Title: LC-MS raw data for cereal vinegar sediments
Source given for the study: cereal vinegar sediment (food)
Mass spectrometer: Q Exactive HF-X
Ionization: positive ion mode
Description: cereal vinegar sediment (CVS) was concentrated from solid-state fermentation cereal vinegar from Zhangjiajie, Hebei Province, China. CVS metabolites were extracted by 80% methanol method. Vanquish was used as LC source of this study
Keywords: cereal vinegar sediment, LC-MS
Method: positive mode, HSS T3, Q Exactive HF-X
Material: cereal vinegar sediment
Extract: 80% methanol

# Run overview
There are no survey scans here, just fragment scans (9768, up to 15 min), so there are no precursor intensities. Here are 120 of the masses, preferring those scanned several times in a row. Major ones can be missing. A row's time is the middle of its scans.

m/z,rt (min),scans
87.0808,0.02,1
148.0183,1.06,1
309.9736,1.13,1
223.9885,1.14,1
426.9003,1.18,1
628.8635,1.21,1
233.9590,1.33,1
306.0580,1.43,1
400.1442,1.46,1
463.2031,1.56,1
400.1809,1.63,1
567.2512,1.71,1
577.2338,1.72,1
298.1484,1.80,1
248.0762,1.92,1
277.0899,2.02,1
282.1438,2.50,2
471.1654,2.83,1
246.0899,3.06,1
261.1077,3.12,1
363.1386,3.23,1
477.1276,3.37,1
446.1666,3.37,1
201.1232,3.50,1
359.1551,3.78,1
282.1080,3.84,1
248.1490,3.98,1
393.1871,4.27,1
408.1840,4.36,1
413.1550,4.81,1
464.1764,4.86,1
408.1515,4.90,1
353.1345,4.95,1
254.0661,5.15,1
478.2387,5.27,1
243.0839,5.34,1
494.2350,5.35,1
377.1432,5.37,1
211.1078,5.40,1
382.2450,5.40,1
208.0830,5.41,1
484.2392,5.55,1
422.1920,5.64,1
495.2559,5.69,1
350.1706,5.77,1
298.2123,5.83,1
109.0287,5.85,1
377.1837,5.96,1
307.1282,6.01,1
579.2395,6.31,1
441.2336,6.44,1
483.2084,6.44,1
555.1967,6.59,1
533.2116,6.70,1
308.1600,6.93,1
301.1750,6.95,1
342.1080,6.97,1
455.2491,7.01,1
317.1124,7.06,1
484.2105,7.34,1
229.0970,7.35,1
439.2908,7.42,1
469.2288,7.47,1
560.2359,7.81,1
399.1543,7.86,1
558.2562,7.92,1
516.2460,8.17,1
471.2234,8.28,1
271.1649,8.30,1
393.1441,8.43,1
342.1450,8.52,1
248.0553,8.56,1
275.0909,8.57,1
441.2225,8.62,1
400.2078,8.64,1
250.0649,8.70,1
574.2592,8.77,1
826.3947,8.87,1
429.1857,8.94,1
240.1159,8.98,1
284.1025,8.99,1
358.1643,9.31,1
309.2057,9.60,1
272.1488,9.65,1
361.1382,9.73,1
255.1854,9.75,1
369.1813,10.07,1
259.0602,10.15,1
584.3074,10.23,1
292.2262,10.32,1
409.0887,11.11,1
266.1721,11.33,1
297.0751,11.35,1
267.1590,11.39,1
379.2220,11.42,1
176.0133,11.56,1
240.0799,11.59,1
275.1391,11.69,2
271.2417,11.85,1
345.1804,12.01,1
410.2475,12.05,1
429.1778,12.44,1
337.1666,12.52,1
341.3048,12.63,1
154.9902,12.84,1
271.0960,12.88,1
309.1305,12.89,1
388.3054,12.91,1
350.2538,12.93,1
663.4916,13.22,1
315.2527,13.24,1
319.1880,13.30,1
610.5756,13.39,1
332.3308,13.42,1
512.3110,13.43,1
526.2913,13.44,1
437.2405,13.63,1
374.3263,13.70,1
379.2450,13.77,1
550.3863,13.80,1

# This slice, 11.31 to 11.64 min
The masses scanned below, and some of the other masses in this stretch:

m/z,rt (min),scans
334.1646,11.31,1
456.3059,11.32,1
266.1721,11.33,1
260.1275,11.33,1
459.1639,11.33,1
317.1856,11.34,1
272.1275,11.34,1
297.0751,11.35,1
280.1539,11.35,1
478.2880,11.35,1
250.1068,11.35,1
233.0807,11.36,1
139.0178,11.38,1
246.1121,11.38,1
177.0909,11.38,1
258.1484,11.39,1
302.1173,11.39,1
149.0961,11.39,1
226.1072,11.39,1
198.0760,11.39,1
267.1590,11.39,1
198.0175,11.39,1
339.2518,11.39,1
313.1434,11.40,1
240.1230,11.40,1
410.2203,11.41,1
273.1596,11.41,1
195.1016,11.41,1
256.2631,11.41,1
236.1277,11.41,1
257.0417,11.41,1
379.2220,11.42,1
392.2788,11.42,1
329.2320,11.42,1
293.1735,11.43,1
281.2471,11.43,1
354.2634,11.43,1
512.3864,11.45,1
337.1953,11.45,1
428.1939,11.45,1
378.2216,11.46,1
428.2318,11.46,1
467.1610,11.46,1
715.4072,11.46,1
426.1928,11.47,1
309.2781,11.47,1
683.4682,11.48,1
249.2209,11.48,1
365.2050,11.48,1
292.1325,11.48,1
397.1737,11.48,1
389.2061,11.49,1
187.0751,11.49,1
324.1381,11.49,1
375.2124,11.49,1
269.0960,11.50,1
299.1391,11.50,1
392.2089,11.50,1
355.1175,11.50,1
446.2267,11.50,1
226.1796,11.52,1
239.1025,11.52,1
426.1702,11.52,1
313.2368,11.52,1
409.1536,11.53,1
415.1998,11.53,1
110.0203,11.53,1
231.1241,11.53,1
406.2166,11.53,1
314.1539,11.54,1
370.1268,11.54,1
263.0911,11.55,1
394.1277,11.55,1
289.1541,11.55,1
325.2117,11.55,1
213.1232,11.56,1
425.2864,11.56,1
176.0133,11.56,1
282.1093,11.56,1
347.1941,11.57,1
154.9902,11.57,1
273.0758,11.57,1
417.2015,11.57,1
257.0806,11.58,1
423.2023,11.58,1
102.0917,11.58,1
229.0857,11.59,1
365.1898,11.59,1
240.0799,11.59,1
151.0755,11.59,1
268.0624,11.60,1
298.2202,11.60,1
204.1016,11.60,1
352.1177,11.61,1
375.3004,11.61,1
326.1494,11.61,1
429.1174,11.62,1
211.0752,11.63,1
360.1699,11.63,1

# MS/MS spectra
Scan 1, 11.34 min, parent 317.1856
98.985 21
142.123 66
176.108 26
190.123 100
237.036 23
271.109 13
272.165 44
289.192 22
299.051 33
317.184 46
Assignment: Neutral losses: CO to 289.192, CH3NO to 272.165. Tentative formulas, best first: C18H25N2O3+, score 0.59. If right, neutral C18H24N2O3, [M+H]+. Assuming C18H25N2O3+: fragments: 289.192 C17H25N2O2+, 272.165 C17H22NO2+, 190.123 C12H16NO+, 176.108 C11H14NO+, 142.123 C8H16NO+. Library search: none.

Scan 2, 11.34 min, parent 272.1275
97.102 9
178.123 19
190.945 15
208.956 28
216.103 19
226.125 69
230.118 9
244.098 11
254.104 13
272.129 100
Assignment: Ion formula probably C16H18NO3+.

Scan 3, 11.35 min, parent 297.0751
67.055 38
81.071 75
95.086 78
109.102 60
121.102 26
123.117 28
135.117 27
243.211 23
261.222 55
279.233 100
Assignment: Low-mass fragments fit 109.102 C8H13+, 95.086 C7H11+, 81.071 C6H9+. No formula scored well. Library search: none.

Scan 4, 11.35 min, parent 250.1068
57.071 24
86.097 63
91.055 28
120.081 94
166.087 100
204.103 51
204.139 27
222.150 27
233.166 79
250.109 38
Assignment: Likely formula C13H15NO4 ([M+H]+, ion C13H16NO4+). (p = 0.93). Class: Carboxylic acids and derivatives.
Annotated peaks:
  57.071: C4H9+ (loss of C9H7NO4)
  86.097: C5H12N+ (loss of C8H4O4)
  91.055: C7H7+ (loss of C6H9NO4)
  120.081: C8H10N+ (loss of C5H6O4)
  166.087: C9H12NO2+ (loss of C4H4O2)
  204.103: C12H14NO2+ (loss of CH2O2)
  250.109: precursor

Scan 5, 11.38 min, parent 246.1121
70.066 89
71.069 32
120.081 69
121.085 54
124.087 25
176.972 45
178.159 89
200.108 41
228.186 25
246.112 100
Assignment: Ion formula probably C14H16NO3+. (p = 0.82).
Annotated peaks:
  70.066: C4H8N+ (loss of C10H8O3)
  120.081: C8H10N+ (loss of C6H6O3)
  200.108: C13H14NO+ (loss of CH2O2)
  246.112: precursor

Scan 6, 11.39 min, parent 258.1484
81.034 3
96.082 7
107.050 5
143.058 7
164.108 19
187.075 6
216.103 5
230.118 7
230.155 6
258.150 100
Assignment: Ion formula probably C16H20NO2+. (p = 0.89).
Annotated peaks:
  81.034: C5H5O+ (loss of C11H15NO)
  96.082: C6H10N+ (loss of C10H10O2)
  107.050: C7H7O+ (loss of C9H13NO)
  164.108: C10H14NO+ (loss of C6H6O)
  187.075: C12H11O2+ (loss of C4H9N)
  216.103: C13H14NO2+ (loss of C3H6)
  230.118: C14H16NO2+ (loss of C2H4)
  230.155: C15H20NO+ (loss of CO)
  258.150: precursor

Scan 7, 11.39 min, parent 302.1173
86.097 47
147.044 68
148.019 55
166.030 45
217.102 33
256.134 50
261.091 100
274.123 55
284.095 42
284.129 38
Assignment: Neutral losses: CO to 274.123. Low-mass fragments fit 86.097 C5H12N+. Often a marker: 86.097 (leucine or isoleucine immonium); isomers are possible. No formula scored well. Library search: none.

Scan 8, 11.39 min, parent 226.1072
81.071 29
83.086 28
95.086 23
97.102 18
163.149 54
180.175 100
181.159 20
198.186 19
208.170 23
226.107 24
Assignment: Ion formula probably C11H16NO4+. The call may need more than this one scan.

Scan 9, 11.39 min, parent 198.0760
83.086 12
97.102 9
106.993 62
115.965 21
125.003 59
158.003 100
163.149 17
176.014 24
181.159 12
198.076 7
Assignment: Low-mass fragments fit 83.086 C6H11+. No formula scored well. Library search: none.

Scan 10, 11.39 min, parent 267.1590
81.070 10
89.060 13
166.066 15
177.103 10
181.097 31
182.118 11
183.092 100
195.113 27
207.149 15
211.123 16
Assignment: Ion formula probably C15H23O4+.

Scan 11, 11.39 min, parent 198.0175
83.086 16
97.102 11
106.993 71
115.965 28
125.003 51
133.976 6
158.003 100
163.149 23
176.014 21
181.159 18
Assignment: No formula scored well. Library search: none.

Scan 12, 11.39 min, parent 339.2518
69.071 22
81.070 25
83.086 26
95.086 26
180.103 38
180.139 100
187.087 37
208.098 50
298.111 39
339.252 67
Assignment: Low-mass fragments fit 95.086 C7H11+, 83.086 C6H11+, 81.070 C6H9+, 69.071 C5H9+. No formula scored well. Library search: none.

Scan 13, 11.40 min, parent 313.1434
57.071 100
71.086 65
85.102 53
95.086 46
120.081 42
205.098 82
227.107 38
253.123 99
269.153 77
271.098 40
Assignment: Neutral losses: C3H6 to 271.098, C2H4O2 to 253.123. Low-mass fragments fit 120.081 C8H10N+, 95.086 C7H11+, 85.102 C6H13+, 71.086 C5H11+. Often a marker: 120.081 (phenylalanine immonium); isomers are possible. No formula scored well. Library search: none.

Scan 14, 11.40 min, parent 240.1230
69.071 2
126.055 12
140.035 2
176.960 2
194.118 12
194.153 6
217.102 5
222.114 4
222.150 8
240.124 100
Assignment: Ion formula probably C12H18NO4+. (p = 0.89).
Annotated peaks:
  69.071: C5H9+ (loss of C7H9NO4)
  126.055: C6H8NO2+ (loss of C6H10O2)
  140.035: C6H6NO3+ (loss of C6H12O)
  194.118: C11H16NO2+ (loss of CH2O2)
  222.114: C12H16NO3+ (loss of H2O)
  240.124: precursor

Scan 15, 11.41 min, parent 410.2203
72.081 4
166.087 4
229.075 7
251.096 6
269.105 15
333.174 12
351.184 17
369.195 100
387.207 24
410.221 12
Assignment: Tentative formulas, best first: C18H36NO7S+, score 0.30. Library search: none.

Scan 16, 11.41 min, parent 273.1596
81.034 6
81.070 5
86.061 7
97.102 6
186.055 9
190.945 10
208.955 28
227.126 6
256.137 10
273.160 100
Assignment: Low-mass fragments fit 97.102 C7H13+, 86.061 C4H8NO+, 81.070 C6H9+, 81.034 C5H5O+. No formula scored well. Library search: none.

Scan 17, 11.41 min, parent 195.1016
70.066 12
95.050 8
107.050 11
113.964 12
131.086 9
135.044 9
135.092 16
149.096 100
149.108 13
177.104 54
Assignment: Neutral losses: CH2O2 to 149.096. Low-mass fragments fit 149.108 C9H13N2+, 149.096 C10H13O+, 135.092 C8H11N2+, 131.086 C10H11+, 107.050 C7H7O+, 95.050 C6H7O+, 70.066 C4H8N+. No formula scored well. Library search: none.

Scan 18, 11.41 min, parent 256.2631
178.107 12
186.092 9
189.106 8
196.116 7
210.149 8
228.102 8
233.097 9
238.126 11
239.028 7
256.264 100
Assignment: No formula scored well. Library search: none.

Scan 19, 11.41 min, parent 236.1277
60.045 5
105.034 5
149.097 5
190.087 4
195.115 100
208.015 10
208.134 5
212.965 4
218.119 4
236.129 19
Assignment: Composition C13H18NO3+; not identified further. This ion alone may not settle the call. Much of the strong signal is not assigned to this ion.

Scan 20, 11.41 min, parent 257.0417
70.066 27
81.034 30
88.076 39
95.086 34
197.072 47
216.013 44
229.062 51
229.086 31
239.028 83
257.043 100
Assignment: Low-mass fragments fit 81.034 C5H5O+. No formula scored well. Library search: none.

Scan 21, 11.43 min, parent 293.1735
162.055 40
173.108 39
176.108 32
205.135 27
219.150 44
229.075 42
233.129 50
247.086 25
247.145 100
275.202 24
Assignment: Low-mass fragments fit 173.108 C11H13N2+. No formula scored well. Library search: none.

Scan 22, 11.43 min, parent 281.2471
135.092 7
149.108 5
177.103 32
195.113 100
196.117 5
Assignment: No formula scored well. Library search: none.

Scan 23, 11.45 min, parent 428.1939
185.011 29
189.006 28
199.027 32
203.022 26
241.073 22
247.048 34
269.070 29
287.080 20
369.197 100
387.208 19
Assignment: No formula scored well. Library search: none.

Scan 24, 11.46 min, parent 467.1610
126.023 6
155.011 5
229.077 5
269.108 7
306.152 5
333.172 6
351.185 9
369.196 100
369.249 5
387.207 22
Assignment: Neutral losses: SO3 to 387.207. Tentative formulas, best first: C23H28N2NaO5S+, score 0.27. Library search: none.

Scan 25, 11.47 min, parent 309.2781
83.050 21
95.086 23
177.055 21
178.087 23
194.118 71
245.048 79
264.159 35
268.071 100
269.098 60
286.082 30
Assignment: Ion formula probably C20H37O2+. Much of the strong signal is not assigned to this ion.

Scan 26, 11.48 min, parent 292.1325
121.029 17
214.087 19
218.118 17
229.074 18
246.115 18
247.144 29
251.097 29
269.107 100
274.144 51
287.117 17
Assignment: Neutral losses: C6H6 to 214.087. No formula scored well. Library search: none.

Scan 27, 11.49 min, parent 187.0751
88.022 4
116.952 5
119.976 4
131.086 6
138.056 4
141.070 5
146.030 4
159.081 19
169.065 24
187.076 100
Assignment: Likely formula C12H10O2 ([M+H]+, ion C12H11O2+). (p = 0.90).
Possible structures for C12H10O2 [M+H]+ (probability):
  2,3-Dimethyl-1,4-naphthoquinone, CC1=C(C)C(=O)c2ccccc2C1=O, p=0.28
  1a-methyl-1,7a-dihydrocyclopropa[b]naphthalene-2,7-dione, CC12CC1C(=O)c1ccccc1C2=O, p=0.06
  6-ethylnaphthalene-1,2-dione, CCc1ccc2c(c1)C=CC(=O)C2=O, p=0.04
  none of these, p=0.62
Annotated peaks:
  131.086: C10H11+ (loss of C2O2)
  141.070: C11H9+ (loss of CH2O2)
  159.081: C11H11O+ (loss of CO)
  169.065: C12H9O+ (loss of H2O)
  187.076: precursor

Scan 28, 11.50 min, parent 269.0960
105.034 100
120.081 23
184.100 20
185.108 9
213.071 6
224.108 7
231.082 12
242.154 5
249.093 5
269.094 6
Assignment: Tentative formulas, best first: C20H13O+, score 0.86. Assuming C20H13O+: assigned product ions: 231.082 C17H11O+, 213.071 C17H9+, 105.034 C7H5O+. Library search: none.

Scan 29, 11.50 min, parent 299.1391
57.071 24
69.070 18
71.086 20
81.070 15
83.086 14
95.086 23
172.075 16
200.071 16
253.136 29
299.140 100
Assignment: Ion formula probably C17H19N2O3+. (p = 0.68).
Annotated peaks:
  57.071: C4H9+
  69.070: C5H9+
  71.086: C5H11+
  81.070: C6H9+
  83.086: C6H11+
  95.086: C7H11+
  172.075: C11H10NO+ (loss of C6H9NO2)
  200.071: C12H10NO2+ (loss of C5H9NO)
  299.140: precursor

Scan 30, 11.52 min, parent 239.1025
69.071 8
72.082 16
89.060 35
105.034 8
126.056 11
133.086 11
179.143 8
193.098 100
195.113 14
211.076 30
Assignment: Likely formula C11H14N2O4 ([M+H]+, ion C11H15N2O4+). (p = 0.95). Class: Carboxylic acids and derivatives.
Annotated peaks:
  69.071: C5H9+ (loss of C6H6N2O4)
  72.082: C4H10N+ (loss of C7H5NO4)
  89.060: C4H9O2+ (loss of C7H6N2O2)
  105.034: C7H5O+ (loss of C4H10N2O3)
  126.056: C6H8NO2+ (loss of C5H7NO2)
  193.098: C10H13N2O2+ (loss of CH2O2)
  195.113: C10H15N2O2+ (loss of CO2)

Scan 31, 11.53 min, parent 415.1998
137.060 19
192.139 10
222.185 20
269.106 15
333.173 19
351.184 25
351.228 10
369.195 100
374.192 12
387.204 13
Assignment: Neutral losses: CH2O2 to 369.195. Tentative formulas, best first: C20H32ClN2O5+, score 0.09. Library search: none.

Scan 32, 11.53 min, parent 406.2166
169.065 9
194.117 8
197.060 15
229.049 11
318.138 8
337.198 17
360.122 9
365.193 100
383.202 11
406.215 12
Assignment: No formula scored well. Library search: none.

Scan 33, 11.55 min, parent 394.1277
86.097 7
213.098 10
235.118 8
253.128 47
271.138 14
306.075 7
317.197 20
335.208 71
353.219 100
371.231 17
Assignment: Low-mass fragments fit 86.097 C5H12N+. No formula scored well. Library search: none.

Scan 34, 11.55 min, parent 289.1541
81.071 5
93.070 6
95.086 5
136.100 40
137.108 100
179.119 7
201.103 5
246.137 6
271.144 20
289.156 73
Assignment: Ion formula probably C16H21N2O3+. (p = 0.63).
Annotated peaks:
  81.071: C6H9+
  93.070: C7H9+ (loss of C9H12N2O3)
  95.086: C7H11+ (loss of C9H10N2O3)
  136.100: C8H12N2+•
  137.108: C8H13N2+ (loss of C8H8O3)
  179.119: C10H15N2O+ (loss of C6H6O2)
  201.103: C12H13N2O+ (loss of C4H8O2)
  289.156: precursor

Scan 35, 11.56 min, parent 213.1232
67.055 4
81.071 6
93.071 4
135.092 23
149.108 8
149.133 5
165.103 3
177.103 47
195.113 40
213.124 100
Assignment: Composition C10H17N2O3+; not identified further. (p = 1.00). Class: Diazines.
Annotated peaks:
  67.055: C5H7+ (loss of C5H10N2O3)
  81.071: C6H9+ (loss of C4H8N2O3)
  93.071: C7H9+ (loss of C3H8N2O3)
  135.092: C8H11N2+ (loss of C2H6O3)
  149.108: C9H13N2+ (loss of CH2O2 + H2O)
  165.103: C9H13N2O+ (loss of CH4O2)
  177.103: C10H13N2O+ (loss of 2 H2O)
  195.113: C10H15N2O2+ (loss of H2O)
  213.124: precursor

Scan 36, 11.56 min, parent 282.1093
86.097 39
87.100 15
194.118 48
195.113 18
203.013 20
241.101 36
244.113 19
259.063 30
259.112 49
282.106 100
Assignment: Low-mass fragments fit 86.097 C5H12N+. Often a marker: 86.097 (leucine or isoleucine immonium); isomers are possible. No formula scored well. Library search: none.

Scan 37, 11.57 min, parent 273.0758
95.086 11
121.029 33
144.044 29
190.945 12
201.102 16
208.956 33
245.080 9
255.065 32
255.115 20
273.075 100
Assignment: Low-mass fragments fit 95.086 C7H11+. No formula scored well. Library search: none.

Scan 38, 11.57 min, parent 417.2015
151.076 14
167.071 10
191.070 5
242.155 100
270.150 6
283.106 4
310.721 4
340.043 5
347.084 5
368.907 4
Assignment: Ion formula probably C22H29N2O6+. (p = 0.62).
Possible structures for C22H28N2O6 [M+H]+ (probability):
  CCCC1(CC(=O)NC(CC(=O)O)C(=O)O)OCCc2c1[nH]c1c(CC)cccc21 (in silico), p=0.11
  CC(C=CC(=O)NC(CCC(=O)O)C(=O)O)=CC(C)C(=O)c1ccc(N(C)C)cc1, p=0.06
  none of these, p=0.83
Annotated peaks:
  151.076: C9H11O2+
  167.071: C9H11O3+
  242.155: C16H20NO+ (loss of C6H9NO5)
  270.150: C17H20NO2+ (loss of C5H9NO4)

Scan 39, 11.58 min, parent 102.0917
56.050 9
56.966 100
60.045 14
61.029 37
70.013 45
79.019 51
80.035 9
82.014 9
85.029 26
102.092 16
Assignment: Ion formula probably C5H12NO+. The call may need more than this one scan. Much of the strong signal is not assigned to this ion.

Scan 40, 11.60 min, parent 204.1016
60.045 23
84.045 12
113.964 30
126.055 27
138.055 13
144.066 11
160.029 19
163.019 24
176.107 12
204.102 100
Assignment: Ion formula probably C12H14NO2+.

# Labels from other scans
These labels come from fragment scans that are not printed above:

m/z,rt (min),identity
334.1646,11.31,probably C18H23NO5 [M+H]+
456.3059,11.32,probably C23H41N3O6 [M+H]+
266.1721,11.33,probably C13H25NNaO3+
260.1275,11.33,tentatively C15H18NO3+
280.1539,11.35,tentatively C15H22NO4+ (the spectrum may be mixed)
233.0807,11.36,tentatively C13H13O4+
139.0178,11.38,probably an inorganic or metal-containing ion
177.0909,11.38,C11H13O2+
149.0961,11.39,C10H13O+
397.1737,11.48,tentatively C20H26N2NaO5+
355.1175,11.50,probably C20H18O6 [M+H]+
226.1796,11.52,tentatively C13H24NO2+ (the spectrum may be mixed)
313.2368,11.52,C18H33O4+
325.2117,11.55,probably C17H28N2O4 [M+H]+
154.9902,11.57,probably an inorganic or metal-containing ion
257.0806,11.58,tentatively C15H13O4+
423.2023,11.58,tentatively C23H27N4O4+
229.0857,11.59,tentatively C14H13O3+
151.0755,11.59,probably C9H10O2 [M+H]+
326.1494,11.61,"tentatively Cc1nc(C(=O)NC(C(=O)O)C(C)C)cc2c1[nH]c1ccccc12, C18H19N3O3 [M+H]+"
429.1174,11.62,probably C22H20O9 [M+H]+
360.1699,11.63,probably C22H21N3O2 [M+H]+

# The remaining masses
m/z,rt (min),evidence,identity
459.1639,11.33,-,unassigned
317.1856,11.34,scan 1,unassigned
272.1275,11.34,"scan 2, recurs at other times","tentatively C16H18NO3+ (perhaps background, or a peak's tail)"
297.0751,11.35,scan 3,unassigned
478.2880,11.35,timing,probably [M+Na]+ of the molecule that gives 456.3059 (C23H41N3O6)
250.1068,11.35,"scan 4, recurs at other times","probably C13H15NO4 [M+H]+ (perhaps background, or a peak's tail)"
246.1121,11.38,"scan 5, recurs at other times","tentatively C14H16NO3+ (perhaps background, or a peak's tail)"
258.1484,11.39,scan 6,tentatively C16H20NO2+
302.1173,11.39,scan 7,unassigned
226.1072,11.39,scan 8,tentatively C11H16NO4+
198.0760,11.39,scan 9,unassigned
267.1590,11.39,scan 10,tentatively C15H23O4+
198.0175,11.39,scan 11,unassigned
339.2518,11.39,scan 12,unassigned
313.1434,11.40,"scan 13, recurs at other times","unassigned (perhaps background, or a peak's tail)"
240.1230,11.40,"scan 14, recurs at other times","tentatively C12H18NO4+ (perhaps background, or a peak's tail)"
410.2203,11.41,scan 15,unassigned
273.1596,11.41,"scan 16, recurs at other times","unassigned (perhaps background, or a peak's tail)"
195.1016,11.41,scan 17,unassigned
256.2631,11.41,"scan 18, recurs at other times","unassigned (perhaps background, or a peak's tail)"
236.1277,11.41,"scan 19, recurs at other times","probably C13H18NO3+ (the spectrum may be mixed) (perhaps background, or a peak's tail)"
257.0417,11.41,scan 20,unassigned
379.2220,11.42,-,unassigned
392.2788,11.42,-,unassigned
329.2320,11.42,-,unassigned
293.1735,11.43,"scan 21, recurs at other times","unassigned (perhaps background, or a peak's tail)"
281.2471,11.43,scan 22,unassigned
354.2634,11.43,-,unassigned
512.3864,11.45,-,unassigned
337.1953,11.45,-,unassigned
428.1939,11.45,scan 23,unassigned
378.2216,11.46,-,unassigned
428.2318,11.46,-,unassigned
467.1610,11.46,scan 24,unassigned
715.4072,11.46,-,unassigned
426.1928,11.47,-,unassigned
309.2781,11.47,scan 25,tentatively C20H37O2+ (the spectrum may be mixed)
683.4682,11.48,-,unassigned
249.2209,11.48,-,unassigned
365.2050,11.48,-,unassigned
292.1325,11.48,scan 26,unassigned
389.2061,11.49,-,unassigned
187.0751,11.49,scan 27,probably C12H10O2 [M+H]+
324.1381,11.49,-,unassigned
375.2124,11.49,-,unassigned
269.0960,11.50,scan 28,unassigned
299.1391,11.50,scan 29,tentatively C17H19N2O3+
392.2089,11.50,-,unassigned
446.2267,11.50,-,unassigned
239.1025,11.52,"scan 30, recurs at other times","probably C11H14N2O4 [M+H]+ (perhaps background, or a peak's tail)"
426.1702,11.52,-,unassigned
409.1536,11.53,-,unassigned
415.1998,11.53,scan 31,unassigned
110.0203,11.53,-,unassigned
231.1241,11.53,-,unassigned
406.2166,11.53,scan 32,unassigned
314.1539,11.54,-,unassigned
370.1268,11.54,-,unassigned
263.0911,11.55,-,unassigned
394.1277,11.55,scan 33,unassigned
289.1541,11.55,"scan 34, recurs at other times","tentatively C16H21N2O3+ (perhaps background, or a peak's tail)"
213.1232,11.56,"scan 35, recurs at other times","C10H17N2O3+ (perhaps background, or a peak's tail)"
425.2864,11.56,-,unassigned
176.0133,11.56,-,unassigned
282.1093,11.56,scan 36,unassigned
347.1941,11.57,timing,probably [M+Na]+ of the molecule that gives 325.2117 (C17H28N2O4)
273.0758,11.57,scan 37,unassigned
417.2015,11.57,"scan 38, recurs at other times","tentatively C22H29N2O6+ (perhaps background, or a peak's tail)"
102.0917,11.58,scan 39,tentatively C5H12NO+ (the spectrum may be mixed)
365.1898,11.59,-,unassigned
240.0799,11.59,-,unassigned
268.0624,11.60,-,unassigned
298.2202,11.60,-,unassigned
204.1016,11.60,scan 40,tentatively C12H14NO2+
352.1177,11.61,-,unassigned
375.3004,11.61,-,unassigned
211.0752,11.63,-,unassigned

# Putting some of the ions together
- At 11.32 min, 2 masses probably come from one molecule, C23H41N3O6: 456.3059 [M+H]+ and 478.2880 [M+Na]+.
- At 11.55 min, 2 masses probably come from one molecule, C17H28N2O4: 325.2117 [M+H]+ and 347.1941 [M+Na]+.